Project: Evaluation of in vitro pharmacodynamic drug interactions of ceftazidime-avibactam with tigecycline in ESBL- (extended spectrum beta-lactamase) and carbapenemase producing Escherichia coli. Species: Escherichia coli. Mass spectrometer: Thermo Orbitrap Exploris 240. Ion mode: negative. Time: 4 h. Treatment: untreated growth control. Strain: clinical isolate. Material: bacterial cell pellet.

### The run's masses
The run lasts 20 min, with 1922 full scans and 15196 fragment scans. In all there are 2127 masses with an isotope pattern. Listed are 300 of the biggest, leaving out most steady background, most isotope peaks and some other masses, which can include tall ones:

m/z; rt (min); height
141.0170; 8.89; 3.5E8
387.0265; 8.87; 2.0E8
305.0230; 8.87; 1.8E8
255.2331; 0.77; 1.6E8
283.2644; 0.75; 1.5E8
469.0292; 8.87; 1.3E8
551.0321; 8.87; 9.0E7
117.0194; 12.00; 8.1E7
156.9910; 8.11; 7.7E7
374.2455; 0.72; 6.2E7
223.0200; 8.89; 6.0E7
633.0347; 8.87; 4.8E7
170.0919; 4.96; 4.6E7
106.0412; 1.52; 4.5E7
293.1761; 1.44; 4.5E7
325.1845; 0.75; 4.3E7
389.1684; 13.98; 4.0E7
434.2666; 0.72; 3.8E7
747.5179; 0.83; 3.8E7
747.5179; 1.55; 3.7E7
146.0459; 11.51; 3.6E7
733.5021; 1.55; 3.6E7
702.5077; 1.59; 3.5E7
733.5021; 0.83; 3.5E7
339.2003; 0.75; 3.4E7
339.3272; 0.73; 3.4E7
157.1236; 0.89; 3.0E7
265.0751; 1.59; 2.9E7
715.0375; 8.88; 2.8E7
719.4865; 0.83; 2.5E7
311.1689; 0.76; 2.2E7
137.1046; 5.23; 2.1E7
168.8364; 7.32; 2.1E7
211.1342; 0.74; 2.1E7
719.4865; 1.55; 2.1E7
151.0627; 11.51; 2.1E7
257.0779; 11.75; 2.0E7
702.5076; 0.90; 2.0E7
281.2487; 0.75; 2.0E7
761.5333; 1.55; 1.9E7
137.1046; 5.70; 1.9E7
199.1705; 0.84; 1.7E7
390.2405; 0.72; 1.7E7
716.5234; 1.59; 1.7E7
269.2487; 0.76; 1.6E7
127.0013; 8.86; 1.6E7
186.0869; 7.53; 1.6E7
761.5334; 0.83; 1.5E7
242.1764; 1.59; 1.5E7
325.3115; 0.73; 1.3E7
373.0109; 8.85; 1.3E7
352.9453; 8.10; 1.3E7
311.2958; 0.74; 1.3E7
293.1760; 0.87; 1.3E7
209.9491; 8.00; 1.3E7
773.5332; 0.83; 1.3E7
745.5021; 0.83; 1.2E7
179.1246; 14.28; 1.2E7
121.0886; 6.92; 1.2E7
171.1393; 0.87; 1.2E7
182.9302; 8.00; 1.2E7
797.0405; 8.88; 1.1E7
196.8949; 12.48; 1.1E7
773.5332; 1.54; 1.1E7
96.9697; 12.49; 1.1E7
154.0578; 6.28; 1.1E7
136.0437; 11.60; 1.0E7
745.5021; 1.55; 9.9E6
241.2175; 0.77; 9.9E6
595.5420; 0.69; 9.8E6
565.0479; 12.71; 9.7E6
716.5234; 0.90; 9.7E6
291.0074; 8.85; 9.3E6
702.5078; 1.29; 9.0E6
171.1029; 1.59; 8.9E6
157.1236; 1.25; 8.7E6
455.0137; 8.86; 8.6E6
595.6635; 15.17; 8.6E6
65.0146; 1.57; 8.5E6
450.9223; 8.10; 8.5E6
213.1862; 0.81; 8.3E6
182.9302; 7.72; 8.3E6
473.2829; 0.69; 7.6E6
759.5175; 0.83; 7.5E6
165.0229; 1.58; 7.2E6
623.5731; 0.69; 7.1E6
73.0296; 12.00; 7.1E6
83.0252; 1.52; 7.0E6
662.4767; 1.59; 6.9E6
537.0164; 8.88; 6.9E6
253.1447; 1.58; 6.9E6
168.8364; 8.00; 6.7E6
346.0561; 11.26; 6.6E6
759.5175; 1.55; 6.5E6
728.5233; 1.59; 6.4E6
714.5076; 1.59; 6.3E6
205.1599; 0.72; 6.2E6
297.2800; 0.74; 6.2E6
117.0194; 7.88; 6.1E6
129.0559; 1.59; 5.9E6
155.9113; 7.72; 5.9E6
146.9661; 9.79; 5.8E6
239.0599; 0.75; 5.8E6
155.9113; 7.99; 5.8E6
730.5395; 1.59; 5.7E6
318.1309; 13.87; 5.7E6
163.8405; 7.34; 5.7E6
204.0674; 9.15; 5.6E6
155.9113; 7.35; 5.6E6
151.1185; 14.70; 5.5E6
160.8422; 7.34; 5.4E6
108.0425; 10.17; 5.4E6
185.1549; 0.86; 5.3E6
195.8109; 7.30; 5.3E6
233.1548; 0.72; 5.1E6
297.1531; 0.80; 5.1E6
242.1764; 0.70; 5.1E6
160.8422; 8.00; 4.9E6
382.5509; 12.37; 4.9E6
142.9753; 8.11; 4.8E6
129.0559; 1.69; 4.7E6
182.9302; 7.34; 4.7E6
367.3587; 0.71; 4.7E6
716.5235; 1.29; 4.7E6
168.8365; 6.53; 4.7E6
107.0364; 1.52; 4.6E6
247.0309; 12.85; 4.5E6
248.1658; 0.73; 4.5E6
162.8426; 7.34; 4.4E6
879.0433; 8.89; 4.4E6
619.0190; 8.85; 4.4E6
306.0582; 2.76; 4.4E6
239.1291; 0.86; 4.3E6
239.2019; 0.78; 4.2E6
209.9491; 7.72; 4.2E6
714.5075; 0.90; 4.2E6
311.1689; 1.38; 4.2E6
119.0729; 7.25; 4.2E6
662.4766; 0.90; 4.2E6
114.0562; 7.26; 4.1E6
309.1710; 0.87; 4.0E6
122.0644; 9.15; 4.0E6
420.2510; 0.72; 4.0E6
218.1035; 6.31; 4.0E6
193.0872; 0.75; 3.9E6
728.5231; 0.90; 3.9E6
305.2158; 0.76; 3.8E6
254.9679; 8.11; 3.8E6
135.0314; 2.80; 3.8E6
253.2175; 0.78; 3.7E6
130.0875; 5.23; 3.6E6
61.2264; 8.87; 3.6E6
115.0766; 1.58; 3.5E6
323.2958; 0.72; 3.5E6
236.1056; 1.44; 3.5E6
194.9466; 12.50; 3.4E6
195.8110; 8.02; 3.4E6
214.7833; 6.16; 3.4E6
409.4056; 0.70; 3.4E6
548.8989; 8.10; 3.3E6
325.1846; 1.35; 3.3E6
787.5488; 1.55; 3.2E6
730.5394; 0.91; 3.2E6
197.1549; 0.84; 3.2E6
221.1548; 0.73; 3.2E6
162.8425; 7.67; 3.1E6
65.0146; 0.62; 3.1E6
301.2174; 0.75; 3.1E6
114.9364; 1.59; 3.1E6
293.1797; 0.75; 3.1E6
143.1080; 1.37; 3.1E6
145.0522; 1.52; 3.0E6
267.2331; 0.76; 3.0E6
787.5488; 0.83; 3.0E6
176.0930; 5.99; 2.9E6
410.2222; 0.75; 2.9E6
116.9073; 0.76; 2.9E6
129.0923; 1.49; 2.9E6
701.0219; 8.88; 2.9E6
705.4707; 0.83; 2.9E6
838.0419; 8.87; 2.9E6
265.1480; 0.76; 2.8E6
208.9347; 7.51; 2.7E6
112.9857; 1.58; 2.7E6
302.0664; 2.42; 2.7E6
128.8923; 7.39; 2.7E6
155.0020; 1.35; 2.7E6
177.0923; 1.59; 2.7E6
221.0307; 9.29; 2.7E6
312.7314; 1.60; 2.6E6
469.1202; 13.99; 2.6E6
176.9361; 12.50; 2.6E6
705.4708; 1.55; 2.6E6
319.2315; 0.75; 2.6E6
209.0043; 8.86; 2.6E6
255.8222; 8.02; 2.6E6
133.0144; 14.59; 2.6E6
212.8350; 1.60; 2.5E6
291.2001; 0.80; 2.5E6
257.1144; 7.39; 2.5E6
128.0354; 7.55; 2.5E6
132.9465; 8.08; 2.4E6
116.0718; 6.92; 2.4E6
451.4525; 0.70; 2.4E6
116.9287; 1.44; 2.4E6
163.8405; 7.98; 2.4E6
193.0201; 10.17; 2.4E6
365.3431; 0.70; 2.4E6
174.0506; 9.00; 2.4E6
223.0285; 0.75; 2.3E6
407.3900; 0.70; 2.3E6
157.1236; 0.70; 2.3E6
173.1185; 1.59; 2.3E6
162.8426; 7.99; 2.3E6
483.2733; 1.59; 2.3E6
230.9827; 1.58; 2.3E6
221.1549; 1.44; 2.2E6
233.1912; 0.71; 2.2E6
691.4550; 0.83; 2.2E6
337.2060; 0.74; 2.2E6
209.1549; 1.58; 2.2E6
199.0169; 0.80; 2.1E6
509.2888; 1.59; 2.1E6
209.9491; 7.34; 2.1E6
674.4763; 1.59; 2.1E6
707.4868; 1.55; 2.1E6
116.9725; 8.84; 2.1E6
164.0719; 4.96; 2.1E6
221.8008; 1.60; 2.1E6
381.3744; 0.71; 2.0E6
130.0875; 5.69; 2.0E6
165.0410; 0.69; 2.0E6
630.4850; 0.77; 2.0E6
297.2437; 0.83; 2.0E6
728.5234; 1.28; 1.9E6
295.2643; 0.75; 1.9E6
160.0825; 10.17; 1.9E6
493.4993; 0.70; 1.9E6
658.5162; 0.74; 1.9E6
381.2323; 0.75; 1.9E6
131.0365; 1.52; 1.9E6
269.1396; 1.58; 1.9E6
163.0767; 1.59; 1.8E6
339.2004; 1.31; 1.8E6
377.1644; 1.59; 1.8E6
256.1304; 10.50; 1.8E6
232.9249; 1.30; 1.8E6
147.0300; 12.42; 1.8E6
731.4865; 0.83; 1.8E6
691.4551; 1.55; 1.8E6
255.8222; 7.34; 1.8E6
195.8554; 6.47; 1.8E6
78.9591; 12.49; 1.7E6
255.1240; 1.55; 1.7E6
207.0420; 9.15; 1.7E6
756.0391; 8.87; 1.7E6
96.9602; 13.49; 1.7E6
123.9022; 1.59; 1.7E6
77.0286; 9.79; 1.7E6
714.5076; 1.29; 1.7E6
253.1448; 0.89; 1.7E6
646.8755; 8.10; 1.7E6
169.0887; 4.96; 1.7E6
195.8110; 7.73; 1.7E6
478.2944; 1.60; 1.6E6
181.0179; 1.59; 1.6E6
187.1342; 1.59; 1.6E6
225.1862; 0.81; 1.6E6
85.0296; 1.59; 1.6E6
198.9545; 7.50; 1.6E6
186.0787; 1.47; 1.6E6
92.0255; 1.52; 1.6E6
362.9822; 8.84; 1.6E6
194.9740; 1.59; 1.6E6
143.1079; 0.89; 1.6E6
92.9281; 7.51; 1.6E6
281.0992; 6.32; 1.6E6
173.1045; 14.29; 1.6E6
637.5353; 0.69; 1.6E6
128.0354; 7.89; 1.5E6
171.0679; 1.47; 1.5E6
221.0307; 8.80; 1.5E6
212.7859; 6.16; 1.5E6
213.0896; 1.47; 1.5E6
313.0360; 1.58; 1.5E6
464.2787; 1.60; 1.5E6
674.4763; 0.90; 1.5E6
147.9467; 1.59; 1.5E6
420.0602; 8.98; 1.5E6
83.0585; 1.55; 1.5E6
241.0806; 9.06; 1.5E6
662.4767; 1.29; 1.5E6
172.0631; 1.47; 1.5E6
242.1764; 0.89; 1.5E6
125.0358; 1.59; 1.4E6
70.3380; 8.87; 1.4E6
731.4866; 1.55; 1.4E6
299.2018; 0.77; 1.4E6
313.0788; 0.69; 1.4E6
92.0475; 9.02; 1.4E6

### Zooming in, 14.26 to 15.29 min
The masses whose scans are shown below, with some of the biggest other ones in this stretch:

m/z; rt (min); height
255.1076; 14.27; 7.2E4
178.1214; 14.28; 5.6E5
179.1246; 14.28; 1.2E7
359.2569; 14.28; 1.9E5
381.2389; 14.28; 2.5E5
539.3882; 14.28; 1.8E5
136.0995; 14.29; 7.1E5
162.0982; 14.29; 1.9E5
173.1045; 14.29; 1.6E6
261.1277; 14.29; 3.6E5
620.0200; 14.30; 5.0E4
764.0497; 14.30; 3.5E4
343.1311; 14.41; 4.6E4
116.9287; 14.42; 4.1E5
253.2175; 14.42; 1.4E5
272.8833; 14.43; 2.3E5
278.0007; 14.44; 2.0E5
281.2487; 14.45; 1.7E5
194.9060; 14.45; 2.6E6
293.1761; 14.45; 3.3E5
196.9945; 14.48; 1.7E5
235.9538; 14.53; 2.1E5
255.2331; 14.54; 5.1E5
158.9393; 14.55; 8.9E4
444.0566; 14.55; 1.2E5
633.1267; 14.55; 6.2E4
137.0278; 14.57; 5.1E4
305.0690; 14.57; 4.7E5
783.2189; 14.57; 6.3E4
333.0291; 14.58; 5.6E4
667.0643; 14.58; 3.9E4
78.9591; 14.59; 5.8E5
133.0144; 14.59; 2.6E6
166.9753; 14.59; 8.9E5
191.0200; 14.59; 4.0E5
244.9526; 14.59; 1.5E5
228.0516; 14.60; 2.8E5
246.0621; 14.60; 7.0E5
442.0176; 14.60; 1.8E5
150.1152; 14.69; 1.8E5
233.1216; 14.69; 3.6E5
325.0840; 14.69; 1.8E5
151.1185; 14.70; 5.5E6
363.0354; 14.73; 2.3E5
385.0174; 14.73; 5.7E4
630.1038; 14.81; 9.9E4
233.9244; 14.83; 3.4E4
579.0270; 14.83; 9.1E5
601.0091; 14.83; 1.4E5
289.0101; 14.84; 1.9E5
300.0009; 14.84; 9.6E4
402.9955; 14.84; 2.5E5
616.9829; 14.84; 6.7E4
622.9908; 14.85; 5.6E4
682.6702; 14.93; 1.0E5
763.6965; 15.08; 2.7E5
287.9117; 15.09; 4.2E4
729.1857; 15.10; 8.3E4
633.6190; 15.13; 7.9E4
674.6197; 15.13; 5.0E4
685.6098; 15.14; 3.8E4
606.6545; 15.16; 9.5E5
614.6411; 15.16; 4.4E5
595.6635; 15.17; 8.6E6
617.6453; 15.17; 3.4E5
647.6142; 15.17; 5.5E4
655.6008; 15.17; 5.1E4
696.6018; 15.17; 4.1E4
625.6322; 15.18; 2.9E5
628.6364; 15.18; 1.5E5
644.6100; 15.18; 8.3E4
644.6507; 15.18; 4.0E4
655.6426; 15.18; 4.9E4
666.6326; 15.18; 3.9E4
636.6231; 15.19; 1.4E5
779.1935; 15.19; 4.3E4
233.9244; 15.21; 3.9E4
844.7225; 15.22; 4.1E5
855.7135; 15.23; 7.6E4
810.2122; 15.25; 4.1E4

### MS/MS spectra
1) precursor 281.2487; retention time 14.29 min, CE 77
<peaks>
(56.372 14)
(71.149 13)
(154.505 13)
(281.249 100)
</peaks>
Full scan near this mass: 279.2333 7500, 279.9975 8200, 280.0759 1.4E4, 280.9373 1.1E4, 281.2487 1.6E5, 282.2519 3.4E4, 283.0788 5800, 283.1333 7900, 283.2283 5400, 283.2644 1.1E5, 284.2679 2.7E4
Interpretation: Ion formula C18H33O2-; adduct and structure open. This scan alone may not settle the call.

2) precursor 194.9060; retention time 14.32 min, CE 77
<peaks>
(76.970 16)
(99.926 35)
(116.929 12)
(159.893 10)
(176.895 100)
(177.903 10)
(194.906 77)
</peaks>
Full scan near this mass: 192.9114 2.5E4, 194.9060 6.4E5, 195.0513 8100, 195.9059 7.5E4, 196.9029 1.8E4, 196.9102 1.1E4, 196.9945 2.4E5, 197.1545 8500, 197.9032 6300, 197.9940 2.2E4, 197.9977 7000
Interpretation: Likely inorganic or metal-containing ion.

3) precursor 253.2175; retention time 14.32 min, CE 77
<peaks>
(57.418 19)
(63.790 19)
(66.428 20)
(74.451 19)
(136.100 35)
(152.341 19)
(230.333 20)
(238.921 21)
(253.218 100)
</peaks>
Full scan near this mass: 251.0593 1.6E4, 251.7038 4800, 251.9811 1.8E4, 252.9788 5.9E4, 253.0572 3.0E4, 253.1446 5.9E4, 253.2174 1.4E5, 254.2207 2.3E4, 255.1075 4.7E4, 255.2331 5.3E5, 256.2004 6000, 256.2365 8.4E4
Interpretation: Ion formula C16H29O2-; adduct and structure open. This scan alone may not settle the call. Some main peaks are unassigned, so the spectrum may be mixed. The spectrum may be mixed.

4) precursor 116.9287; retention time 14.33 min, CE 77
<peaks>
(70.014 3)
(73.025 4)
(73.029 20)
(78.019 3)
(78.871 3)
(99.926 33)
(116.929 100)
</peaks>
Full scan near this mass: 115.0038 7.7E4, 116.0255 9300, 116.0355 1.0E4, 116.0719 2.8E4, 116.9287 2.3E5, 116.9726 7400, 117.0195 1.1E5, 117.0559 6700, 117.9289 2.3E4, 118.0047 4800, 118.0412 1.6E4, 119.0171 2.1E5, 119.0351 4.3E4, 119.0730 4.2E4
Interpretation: Likely inorganic or metal-containing ion. This scan alone may not settle the call.

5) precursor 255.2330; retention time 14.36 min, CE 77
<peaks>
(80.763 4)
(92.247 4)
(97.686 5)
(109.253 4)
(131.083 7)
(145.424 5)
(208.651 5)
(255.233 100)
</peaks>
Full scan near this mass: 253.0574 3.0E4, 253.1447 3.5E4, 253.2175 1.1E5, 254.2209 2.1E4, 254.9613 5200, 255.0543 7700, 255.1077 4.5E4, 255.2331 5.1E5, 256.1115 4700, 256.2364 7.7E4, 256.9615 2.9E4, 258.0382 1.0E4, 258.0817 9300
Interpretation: Tentative composition C16H31O2-. This scan alone may not settle the call.

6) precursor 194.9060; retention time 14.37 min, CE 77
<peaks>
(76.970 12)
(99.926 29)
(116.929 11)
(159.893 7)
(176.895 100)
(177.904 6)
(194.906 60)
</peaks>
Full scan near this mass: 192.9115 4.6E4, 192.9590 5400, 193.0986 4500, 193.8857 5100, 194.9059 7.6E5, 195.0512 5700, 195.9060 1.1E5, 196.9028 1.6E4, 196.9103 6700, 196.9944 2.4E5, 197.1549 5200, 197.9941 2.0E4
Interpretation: Likely inorganic or metal-containing ion.

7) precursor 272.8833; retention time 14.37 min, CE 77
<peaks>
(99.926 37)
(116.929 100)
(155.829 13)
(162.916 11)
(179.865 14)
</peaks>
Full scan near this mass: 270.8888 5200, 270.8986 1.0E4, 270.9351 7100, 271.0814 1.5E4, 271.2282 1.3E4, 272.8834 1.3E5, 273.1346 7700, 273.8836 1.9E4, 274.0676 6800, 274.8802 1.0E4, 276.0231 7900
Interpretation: Likely inorganic or metal-containing ion.

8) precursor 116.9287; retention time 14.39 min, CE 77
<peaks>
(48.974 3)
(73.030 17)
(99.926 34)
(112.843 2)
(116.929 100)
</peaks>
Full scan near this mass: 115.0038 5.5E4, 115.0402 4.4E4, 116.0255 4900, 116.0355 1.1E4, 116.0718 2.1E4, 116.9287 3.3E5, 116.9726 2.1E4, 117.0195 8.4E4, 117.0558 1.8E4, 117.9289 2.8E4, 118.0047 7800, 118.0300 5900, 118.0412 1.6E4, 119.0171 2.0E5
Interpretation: Likely inorganic or metal-containing ion.

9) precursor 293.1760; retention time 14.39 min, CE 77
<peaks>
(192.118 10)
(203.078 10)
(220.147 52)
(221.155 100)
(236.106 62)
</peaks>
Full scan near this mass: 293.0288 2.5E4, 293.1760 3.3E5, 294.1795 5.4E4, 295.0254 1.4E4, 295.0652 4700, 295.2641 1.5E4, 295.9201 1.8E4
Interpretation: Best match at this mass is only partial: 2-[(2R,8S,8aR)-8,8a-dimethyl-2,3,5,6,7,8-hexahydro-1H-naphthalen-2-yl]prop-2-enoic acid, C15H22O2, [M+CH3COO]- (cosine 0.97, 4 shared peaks). Formula candidates: C17H25O4-, score 0.87.

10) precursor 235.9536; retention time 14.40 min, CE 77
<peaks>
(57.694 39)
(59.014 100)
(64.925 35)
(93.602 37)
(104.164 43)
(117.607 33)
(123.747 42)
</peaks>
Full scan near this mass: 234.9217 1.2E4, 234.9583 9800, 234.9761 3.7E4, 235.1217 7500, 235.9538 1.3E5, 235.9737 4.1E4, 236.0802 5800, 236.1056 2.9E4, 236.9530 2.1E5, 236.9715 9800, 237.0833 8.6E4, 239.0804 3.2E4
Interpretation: Likely inorganic or metal-containing ion. This scan alone may not settle the call.

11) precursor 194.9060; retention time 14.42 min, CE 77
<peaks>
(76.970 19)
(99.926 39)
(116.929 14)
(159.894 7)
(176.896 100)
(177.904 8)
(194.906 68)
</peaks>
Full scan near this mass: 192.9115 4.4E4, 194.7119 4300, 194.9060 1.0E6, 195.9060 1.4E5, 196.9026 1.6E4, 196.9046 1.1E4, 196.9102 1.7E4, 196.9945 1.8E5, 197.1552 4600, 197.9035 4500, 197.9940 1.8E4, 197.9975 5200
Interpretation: Likely inorganic or metal-containing ion.

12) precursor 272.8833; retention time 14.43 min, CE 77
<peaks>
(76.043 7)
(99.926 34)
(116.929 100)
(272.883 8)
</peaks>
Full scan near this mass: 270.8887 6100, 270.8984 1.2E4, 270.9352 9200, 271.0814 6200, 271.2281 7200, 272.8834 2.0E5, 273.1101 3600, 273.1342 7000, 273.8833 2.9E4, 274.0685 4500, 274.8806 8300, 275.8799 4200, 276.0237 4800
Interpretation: Likely inorganic or metal-containing ion. This scan alone may not settle the call.

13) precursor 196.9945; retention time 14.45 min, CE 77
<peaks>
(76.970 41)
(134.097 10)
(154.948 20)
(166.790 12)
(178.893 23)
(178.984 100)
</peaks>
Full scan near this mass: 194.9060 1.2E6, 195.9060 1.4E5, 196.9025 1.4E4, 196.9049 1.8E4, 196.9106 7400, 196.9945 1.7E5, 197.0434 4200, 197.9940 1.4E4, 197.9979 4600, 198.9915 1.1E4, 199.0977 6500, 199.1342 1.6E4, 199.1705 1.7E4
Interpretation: Likely inorganic or metal-containing ion.

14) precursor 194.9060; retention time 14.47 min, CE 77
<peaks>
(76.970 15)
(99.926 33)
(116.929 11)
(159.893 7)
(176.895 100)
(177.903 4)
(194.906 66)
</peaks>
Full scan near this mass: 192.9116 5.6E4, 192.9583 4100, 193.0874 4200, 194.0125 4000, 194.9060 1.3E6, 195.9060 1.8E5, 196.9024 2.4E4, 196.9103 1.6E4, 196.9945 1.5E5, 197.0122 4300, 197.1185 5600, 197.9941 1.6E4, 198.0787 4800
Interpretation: Likely inorganic or metal-containing ion.

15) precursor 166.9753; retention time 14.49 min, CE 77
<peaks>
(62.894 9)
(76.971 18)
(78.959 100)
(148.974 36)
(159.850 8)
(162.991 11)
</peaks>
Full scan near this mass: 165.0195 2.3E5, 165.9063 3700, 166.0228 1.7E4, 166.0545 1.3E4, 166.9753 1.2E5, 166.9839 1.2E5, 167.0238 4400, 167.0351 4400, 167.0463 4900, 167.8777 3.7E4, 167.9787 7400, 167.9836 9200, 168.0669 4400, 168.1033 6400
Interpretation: Ion C3H4O6P-, likely [M-H]- of C3H5O6P; structure open. This scan alone may not settle the call. The spectrum may be mixed.
Ranked candidates for C3H5O6P [M-H]-: Phosphoenolpyruvate, C=C(OP(=O)(O)O)C(=O)O (27%); Phosphonopyruvate, O=C(O)C(=O)CP(=O)(O)O (3%); something else (70%)
Peak assignments: 78.959 O3P- loss of C3H4O3

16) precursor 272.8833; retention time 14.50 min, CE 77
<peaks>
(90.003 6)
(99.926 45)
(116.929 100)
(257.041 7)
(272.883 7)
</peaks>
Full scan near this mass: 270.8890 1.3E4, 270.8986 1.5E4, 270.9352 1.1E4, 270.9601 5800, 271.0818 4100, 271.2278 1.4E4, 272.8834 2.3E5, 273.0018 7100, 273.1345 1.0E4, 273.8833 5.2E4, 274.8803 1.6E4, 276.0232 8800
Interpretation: Likely inorganic or metal-containing ion.

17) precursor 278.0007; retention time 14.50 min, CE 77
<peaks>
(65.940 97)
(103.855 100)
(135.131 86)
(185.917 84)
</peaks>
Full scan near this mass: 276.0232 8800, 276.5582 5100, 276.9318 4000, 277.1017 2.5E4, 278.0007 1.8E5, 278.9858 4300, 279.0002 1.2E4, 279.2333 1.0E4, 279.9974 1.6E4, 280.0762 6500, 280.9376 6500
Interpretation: Likely inorganic or metal-containing ion.

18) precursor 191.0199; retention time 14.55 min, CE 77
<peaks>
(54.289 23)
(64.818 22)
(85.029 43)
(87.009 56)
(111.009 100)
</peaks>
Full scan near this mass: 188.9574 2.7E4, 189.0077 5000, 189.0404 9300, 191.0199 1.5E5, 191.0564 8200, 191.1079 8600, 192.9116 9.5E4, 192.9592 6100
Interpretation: [M-H]- of C6H8O7; a weak lead is Citric acid, O=C(O)CC(O)(CC(=O)O)C(=O)O or something close to it. Likely class: Carboxylic acids and derivatives.
Ranked candidates for C6H8O7 [M-H]-: Citric acid, O=C(O)CC(O)(CC(=O)O)C(=O)O (43%); something else (57%)
Peak assignments: 111.009 C5H3O3- loss of CH4O4; 87.009 C3H3O3-; 85.029 C4H5O2-

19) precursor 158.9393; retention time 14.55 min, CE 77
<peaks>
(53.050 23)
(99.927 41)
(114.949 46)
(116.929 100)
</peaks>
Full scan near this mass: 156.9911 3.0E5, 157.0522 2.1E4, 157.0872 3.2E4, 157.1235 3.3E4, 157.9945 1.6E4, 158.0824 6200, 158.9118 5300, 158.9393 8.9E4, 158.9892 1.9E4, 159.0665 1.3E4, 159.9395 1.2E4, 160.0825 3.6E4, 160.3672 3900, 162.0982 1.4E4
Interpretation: Likely metal adduct ion.

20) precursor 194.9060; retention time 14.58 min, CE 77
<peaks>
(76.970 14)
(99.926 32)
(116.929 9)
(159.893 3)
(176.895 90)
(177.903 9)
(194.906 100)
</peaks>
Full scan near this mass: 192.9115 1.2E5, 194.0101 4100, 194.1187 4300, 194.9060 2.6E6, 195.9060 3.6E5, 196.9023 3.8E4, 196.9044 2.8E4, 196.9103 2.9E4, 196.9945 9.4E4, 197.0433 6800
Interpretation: Likely inorganic or metal-containing ion.

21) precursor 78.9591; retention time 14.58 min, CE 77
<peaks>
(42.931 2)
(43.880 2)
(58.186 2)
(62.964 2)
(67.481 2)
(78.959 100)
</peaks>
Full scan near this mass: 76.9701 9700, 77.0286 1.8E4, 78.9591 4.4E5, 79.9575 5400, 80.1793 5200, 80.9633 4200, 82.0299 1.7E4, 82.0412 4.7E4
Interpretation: Ion formula O3P-; adduct and structure open. May be an in-source fragment.

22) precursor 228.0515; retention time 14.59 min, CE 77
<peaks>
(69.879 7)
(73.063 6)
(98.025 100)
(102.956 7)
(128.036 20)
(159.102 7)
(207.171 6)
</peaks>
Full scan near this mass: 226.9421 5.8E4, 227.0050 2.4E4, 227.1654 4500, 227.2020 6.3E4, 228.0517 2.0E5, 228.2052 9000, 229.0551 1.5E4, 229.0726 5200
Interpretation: Tentatively 2-(2,5-dioxopyrrolidin-1-yl)pentanedioic acid, O=C(O)CCC(C(=O)O)N1C(=O)CCC1=O (C9H11NO6, [M-H]-).
Ranked candidates for C9H11NO6 [M-H]-: 2-(2,5-dioxopyrrolidin-1-yl)pentanedioic acid, O=C(O)CCC(C(=O)O)N1C(=O)CCC1=O (53%); something else (47%)
Peak assignments: 128.036 C5H6NO3-; 98.025 C4H4NO2-

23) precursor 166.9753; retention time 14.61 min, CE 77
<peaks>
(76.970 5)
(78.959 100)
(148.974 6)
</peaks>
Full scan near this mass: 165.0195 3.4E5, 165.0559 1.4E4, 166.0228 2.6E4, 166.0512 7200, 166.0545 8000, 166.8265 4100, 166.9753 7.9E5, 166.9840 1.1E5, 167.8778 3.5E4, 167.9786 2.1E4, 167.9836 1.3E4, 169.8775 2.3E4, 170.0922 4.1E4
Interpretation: Ion C3H4O6P-, likely [M-H]- of C3H5O6P; structure open.
Ranked candidates for C3H5O6P [M-H]-: Phosphoenolpyruvate, C=C(OP(=O)(O)O)C(=O)O (21%); phosphono prop-2-eneperoxoate, C=CC(=O)OOP(=O)(O)O (5%); phosphono 2-oxopropanoate, CC(=O)C(=O)OP(=O)(O)O (5%); something else (69%)
Peak assignments: 78.959 O3P- loss of C3H4O3

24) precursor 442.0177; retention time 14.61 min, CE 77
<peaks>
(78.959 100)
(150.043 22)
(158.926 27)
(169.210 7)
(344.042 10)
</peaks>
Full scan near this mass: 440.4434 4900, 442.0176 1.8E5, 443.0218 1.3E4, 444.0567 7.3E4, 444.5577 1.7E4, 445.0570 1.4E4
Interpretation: [M-H]- of C10H15N5O11P2, probably Guanosine diphosphate, Nc1nc(=O)c2ncn(C3OC(COP(=O)(O)OP(=O)(O)O)C(O)C3O)c2[nH]1. Likely class: Purine nucleotides.
Ranked candidates for C10H15N5O11P2 [M-H]-: Guanosine diphosphate, Nc1nc(=O)c2ncn(C3OC(COP(=O)(O)OP(=O)(O)O)C(O)C3O)c2[nH]1 (82%); something else (18%)
Peak assignments: 150.043 C5H4N5O- (*n1cnc2c(=O)nc(N)[nH]c21); 78.959 O3P- metaphosphate

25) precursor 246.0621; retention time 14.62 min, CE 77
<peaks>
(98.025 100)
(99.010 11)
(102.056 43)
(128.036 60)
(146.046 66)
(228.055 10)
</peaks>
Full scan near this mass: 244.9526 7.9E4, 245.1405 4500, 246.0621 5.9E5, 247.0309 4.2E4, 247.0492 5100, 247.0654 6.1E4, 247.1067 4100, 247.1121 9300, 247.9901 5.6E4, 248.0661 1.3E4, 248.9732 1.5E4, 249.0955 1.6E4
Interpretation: [M-H]- of C9H13NO7, probably N(2)-Succinylglutamate, O=C(O)CCC(=O)NC(CCC(=O)O)C(=O)O. Likely class: Carboxylic acids and derivatives.
Ranked candidates for C9H13NO7 [M-H]-: N(2)-Succinylglutamate, O=C(O)CCC(=O)NC(CCC(=O)O)C(=O)O (71%); something else (29%)
Peak assignments: 146.046 C5H8NO4- (*NC(CCC(=O)O)C(=O)O); 128.036 C5H6NO3-; 102.056 C4H8NO2-; 98.025 C4H4NO2-

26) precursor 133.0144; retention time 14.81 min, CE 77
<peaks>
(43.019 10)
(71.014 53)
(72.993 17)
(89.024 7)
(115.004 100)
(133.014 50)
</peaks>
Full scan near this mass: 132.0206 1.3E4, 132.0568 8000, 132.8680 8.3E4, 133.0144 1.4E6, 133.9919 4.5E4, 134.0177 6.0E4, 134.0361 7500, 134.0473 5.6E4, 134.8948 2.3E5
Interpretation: Level 2: Malic acid | C4H6O5 | [M-H]- | O=C(O)CC(O)C(=O)O. (Hydroxy acids and derivatives).
Peak assignments: 133.014 C4H5O5- precursor; 115.004 C4H3O4- loss of H2O; 89.024 C3H5O3- loss of CO2; 72.993 C2HO3- loss of C2H4O2; 71.014 C3H3O2- loss of CH2O3; 43.019 C2H3O- loss of C2H2O4

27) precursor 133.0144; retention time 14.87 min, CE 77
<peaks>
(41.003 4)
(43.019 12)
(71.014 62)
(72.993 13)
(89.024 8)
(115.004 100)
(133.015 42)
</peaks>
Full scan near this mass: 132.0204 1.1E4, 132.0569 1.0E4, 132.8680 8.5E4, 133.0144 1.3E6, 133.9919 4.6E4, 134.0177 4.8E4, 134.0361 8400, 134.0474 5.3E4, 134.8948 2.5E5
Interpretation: Level 2: Malic acid | C4H6O5 | [M-H]- | O=C(O)C(O)CC(=O)O. Belongs to Hydroxy acids and derivatives.
Peak assignments: 133.015 C4H5O5- precursor; 115.004 C4H3O4- loss of H2O; 89.024 C3H5O3- loss of CO2; 72.993 C2HO3- loss of C2H4O2; 71.014 C3H3O2- loss of CH2O3; 43.019 C2H3O- loss of C2H2O4; 41.003 C2HO- loss of C2H4O4

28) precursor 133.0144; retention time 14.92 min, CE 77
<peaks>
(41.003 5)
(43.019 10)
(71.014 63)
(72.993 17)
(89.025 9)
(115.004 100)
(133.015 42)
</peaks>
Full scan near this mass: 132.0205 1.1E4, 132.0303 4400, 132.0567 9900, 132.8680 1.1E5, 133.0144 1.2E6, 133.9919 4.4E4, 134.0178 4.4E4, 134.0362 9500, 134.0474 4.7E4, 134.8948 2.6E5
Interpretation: [M-H]- of Malic acid (C4H6O5); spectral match. O=C(O)CC(O)C(=O)O.
Peak assignments: 133.015 C4H5O5- precursor; 115.004 C4H3O4- loss of H2O; 89.025 C3H5O3- loss of CO2; 72.993 C2HO3- loss of C2H4O2; 71.014 C3H3O2- loss of CH2O3; 43.019 C2H3O- loss of C2H2O4; 41.003 C2HO- loss of C2H4O4

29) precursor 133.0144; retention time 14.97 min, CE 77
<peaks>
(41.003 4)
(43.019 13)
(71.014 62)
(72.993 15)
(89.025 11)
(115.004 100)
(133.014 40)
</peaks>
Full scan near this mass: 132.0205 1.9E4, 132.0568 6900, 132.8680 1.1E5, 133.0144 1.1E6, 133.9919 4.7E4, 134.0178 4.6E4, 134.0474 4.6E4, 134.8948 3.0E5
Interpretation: Malic acid, C4H6O5, [M-H]-, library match (level 2). SMILES C(=O)(O)CC(O)C(=O)O. (Organic acids and derivatives > Hydroxy acids and derivatives).
Peak assignments: 133.014 C4H5O5- precursor; 115.004 C4H3O4- loss of H2O; 89.025 C3H5O3- loss of CO2; 72.993 C2HO3- loss of C2H4O2; 71.014 C3H3O2- loss of CH2O3; 43.019 C2H3O- loss of C2H2O4; 41.003 C2HO- loss of C2H4O4

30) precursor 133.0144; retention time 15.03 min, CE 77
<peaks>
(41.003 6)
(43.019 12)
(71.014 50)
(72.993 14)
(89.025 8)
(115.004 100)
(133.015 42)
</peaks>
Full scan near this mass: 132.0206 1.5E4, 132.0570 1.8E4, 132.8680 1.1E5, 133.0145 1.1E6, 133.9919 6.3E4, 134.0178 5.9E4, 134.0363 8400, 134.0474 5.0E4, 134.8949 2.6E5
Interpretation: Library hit: Malic acid; C4H6O5; [M-H]-; O=C(O)CC(O)C(=O)O. (Organic acids and derivatives / Hydroxy acids and derivatives).
Peak assignments: 133.015 C4H5O5- precursor; 115.004 C4H3O4- loss of H2O; 89.025 C3H5O3- loss of CO2; 72.993 C2HO3- loss of C2H4O2; 71.014 C3H3O2- loss of CH2O3; 43.019 C2H3O- loss of C2H2O4; 41.003 C2HO- loss of C2H4O4

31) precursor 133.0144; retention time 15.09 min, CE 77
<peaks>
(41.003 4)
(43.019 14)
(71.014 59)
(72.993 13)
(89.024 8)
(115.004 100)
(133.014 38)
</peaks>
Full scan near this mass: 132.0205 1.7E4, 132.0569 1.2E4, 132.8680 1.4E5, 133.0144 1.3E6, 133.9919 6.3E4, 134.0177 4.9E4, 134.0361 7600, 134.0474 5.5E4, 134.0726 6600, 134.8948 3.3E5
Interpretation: Neutral formula C4H6O5 ([M-H]-); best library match Malic acid, SMILES O=C(O)CC(O)C(=O)O.
Peak assignments: 133.014 C4H5O5- precursor; 115.004 C4H3O4- loss of H2O; 89.024 C3H5O3- loss of CO2; 72.993 C2HO3- loss of C2H4O2; 71.014 C3H3O2- loss of CH2O3; 43.019 C2H3O- loss of C2H2O4; 41.003 C2HO- loss of C2H4O4

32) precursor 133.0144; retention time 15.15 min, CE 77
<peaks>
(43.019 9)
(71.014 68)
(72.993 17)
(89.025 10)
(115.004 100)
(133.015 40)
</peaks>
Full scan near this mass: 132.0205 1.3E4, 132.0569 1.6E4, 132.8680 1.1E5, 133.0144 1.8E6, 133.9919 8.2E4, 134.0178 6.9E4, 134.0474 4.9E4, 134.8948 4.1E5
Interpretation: C4H6O5, seen as [M-H]-. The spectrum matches Malic acid, O=C(O)CC(O)C(=O)O (MSI level 2).
Peak assignments: 133.015 C4H5O5- precursor; 115.004 C4H3O4- loss of H2O; 89.025 C3H5O3- loss of CO2; 72.993 C2HO3- loss of C2H4O2; 71.014 C3H3O2- loss of CH2O3; 43.019 C2H3O- loss of C2H2O4

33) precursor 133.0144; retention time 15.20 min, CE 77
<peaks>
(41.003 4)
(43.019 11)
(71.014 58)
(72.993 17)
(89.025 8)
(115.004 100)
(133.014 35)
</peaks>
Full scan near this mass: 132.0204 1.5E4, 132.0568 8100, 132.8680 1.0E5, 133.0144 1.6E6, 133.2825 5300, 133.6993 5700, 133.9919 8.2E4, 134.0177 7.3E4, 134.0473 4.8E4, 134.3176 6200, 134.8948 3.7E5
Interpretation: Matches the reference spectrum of Malic acid. Formula C4H6O5, ion [M-H]-, structure O=C(O)CC(O)C(=O)O.
Peak assignments: 133.014 C4H5O5- precursor; 115.004 C4H3O4- loss of H2O; 89.025 C3H5O3- loss of CO2; 72.993 C2HO3- loss of C2H4O2; 71.014 C3H3O2- loss of CH2O3; 43.019 C2H3O- loss of C2H2O4; 41.003 C2HO- loss of C2H4O4

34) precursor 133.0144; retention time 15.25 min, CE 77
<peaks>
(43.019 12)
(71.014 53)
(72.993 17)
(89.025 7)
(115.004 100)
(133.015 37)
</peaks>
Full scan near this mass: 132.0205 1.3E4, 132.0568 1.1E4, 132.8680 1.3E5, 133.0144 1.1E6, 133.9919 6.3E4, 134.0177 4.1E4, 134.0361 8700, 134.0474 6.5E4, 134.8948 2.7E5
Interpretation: Level 2: Malic acid | C4H6O5 | [M-H]- | OC(=O)CC(O)C(=O)O. (Organic acids and derivatives > Hydroxy acids and derivatives).
Peak assignments: 133.015 C4H5O5- precursor; 115.004 C4H3O4- loss of H2O; 89.025 C3H5O3- loss of CO2; 72.993 C2HO3- loss of C2H4O2; 71.014 C3H3O2- loss of CH2O3; 43.019 C2H3O- loss of C2H2O4

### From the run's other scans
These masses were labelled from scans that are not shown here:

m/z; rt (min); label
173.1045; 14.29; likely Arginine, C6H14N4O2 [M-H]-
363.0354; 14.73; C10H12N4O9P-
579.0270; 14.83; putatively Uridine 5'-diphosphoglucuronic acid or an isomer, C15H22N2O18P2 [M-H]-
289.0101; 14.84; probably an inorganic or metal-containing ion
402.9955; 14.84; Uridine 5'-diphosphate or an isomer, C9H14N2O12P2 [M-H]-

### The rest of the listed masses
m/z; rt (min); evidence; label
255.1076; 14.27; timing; probably [M-H+CH3COONa]- of the molecule that gives 173.1045 (likely Arginine)
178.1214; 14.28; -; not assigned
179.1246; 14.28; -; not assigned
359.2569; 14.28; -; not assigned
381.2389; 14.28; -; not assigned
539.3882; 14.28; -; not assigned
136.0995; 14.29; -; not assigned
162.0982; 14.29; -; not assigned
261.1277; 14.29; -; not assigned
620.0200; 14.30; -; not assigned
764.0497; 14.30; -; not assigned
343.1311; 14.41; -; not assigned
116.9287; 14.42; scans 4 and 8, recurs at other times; probably an inorganic or metal-containing ion (perhaps background, or a peak's tail)
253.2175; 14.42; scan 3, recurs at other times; probably C16H29O2- (the spectrum may be mixed) (perhaps background, or a peak's tail)
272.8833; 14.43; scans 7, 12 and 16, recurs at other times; probably an inorganic or metal-containing ion (perhaps background, or a peak's tail)
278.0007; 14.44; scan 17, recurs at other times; probably an inorganic or metal-containing ion (perhaps background, or a peak's tail)
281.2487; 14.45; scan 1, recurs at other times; probably C18H33O2- (perhaps background, or a peak's tail)
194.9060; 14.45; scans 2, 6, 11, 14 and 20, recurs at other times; probably an inorganic or metal-containing ion (perhaps background, or a peak's tail)
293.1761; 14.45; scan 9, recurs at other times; not assigned (perhaps background, or a peak's tail)
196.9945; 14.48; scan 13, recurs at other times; probably an inorganic or metal-containing ion (perhaps background, or a peak's tail)
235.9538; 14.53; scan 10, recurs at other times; probably an inorganic or metal-containing ion (perhaps background, or a peak's tail)
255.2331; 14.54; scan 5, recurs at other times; tentatively C16H31O2- (perhaps background, or a peak's tail)
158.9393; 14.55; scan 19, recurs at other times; probably a metal adduct ion (perhaps background, or a peak's tail)
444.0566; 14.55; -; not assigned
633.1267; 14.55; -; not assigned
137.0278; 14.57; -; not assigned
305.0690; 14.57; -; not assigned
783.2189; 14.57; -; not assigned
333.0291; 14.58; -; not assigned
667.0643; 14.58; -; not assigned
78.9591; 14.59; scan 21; probably O3P-
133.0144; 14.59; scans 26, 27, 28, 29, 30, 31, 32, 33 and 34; putatively Malic acid, C4H6O5 [M-H]-
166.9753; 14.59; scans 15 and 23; probably C3H5O6P [M-H]- (the spectrum may be mixed)
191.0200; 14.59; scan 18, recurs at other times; tentatively Citric acid or an isomer, C6H8O7 [M-H]- (perhaps background, or a peak's tail)
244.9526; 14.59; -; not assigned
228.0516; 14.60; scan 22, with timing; tentatively 2-(2,5-dioxopyrrolidin-1-yl)pentanedioic acid, C9H11NO6 [M-H]-, though it may just be [M-H-H2O]- of the molecule that gives 246.0621 (likely N(2)-Succinylglutamate)
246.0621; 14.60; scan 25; likely N(2)-Succinylglutamate, C9H13NO7 [M-H]-
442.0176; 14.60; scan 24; likely Guanosine diphosphate, C10H15N5O11P2 [M-H]-
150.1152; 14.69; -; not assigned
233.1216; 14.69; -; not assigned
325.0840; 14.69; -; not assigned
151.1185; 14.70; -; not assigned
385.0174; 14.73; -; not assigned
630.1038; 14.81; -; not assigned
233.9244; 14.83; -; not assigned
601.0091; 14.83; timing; probably [M+Na-2H]- of the molecule that gives 579.0270 (putatively Uridine 5'-diphosphoglucuronic acid or an isomer)
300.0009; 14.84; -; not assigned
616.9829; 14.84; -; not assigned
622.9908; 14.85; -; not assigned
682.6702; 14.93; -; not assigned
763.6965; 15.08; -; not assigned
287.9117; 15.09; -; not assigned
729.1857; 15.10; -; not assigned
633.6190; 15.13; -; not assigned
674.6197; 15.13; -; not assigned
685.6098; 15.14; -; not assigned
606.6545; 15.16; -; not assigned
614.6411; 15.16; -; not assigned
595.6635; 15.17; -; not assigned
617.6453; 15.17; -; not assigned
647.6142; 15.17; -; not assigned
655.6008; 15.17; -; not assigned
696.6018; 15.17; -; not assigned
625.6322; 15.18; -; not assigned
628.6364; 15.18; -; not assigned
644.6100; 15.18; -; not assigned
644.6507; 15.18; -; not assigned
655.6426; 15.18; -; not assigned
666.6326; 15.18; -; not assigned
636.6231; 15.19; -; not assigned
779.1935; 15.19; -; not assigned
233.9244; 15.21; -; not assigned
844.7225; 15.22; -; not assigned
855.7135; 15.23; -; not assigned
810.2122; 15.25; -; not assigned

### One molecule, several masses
- At 14.29 min, 2 masses probably come from one molecule, likely Arginine (C6H14N4O2): 173.1045 [M-H]- and 255.1076 [M-H+CH3COONa]-.
- At 14.83 min, 2 masses probably come from one molecule, putatively Uridine 5'-diphosphoglucuronic acid or an isomer (C15H22N2O18P2): 579.0270 [M-H]- and 601.0091 [M+Na-2H]-.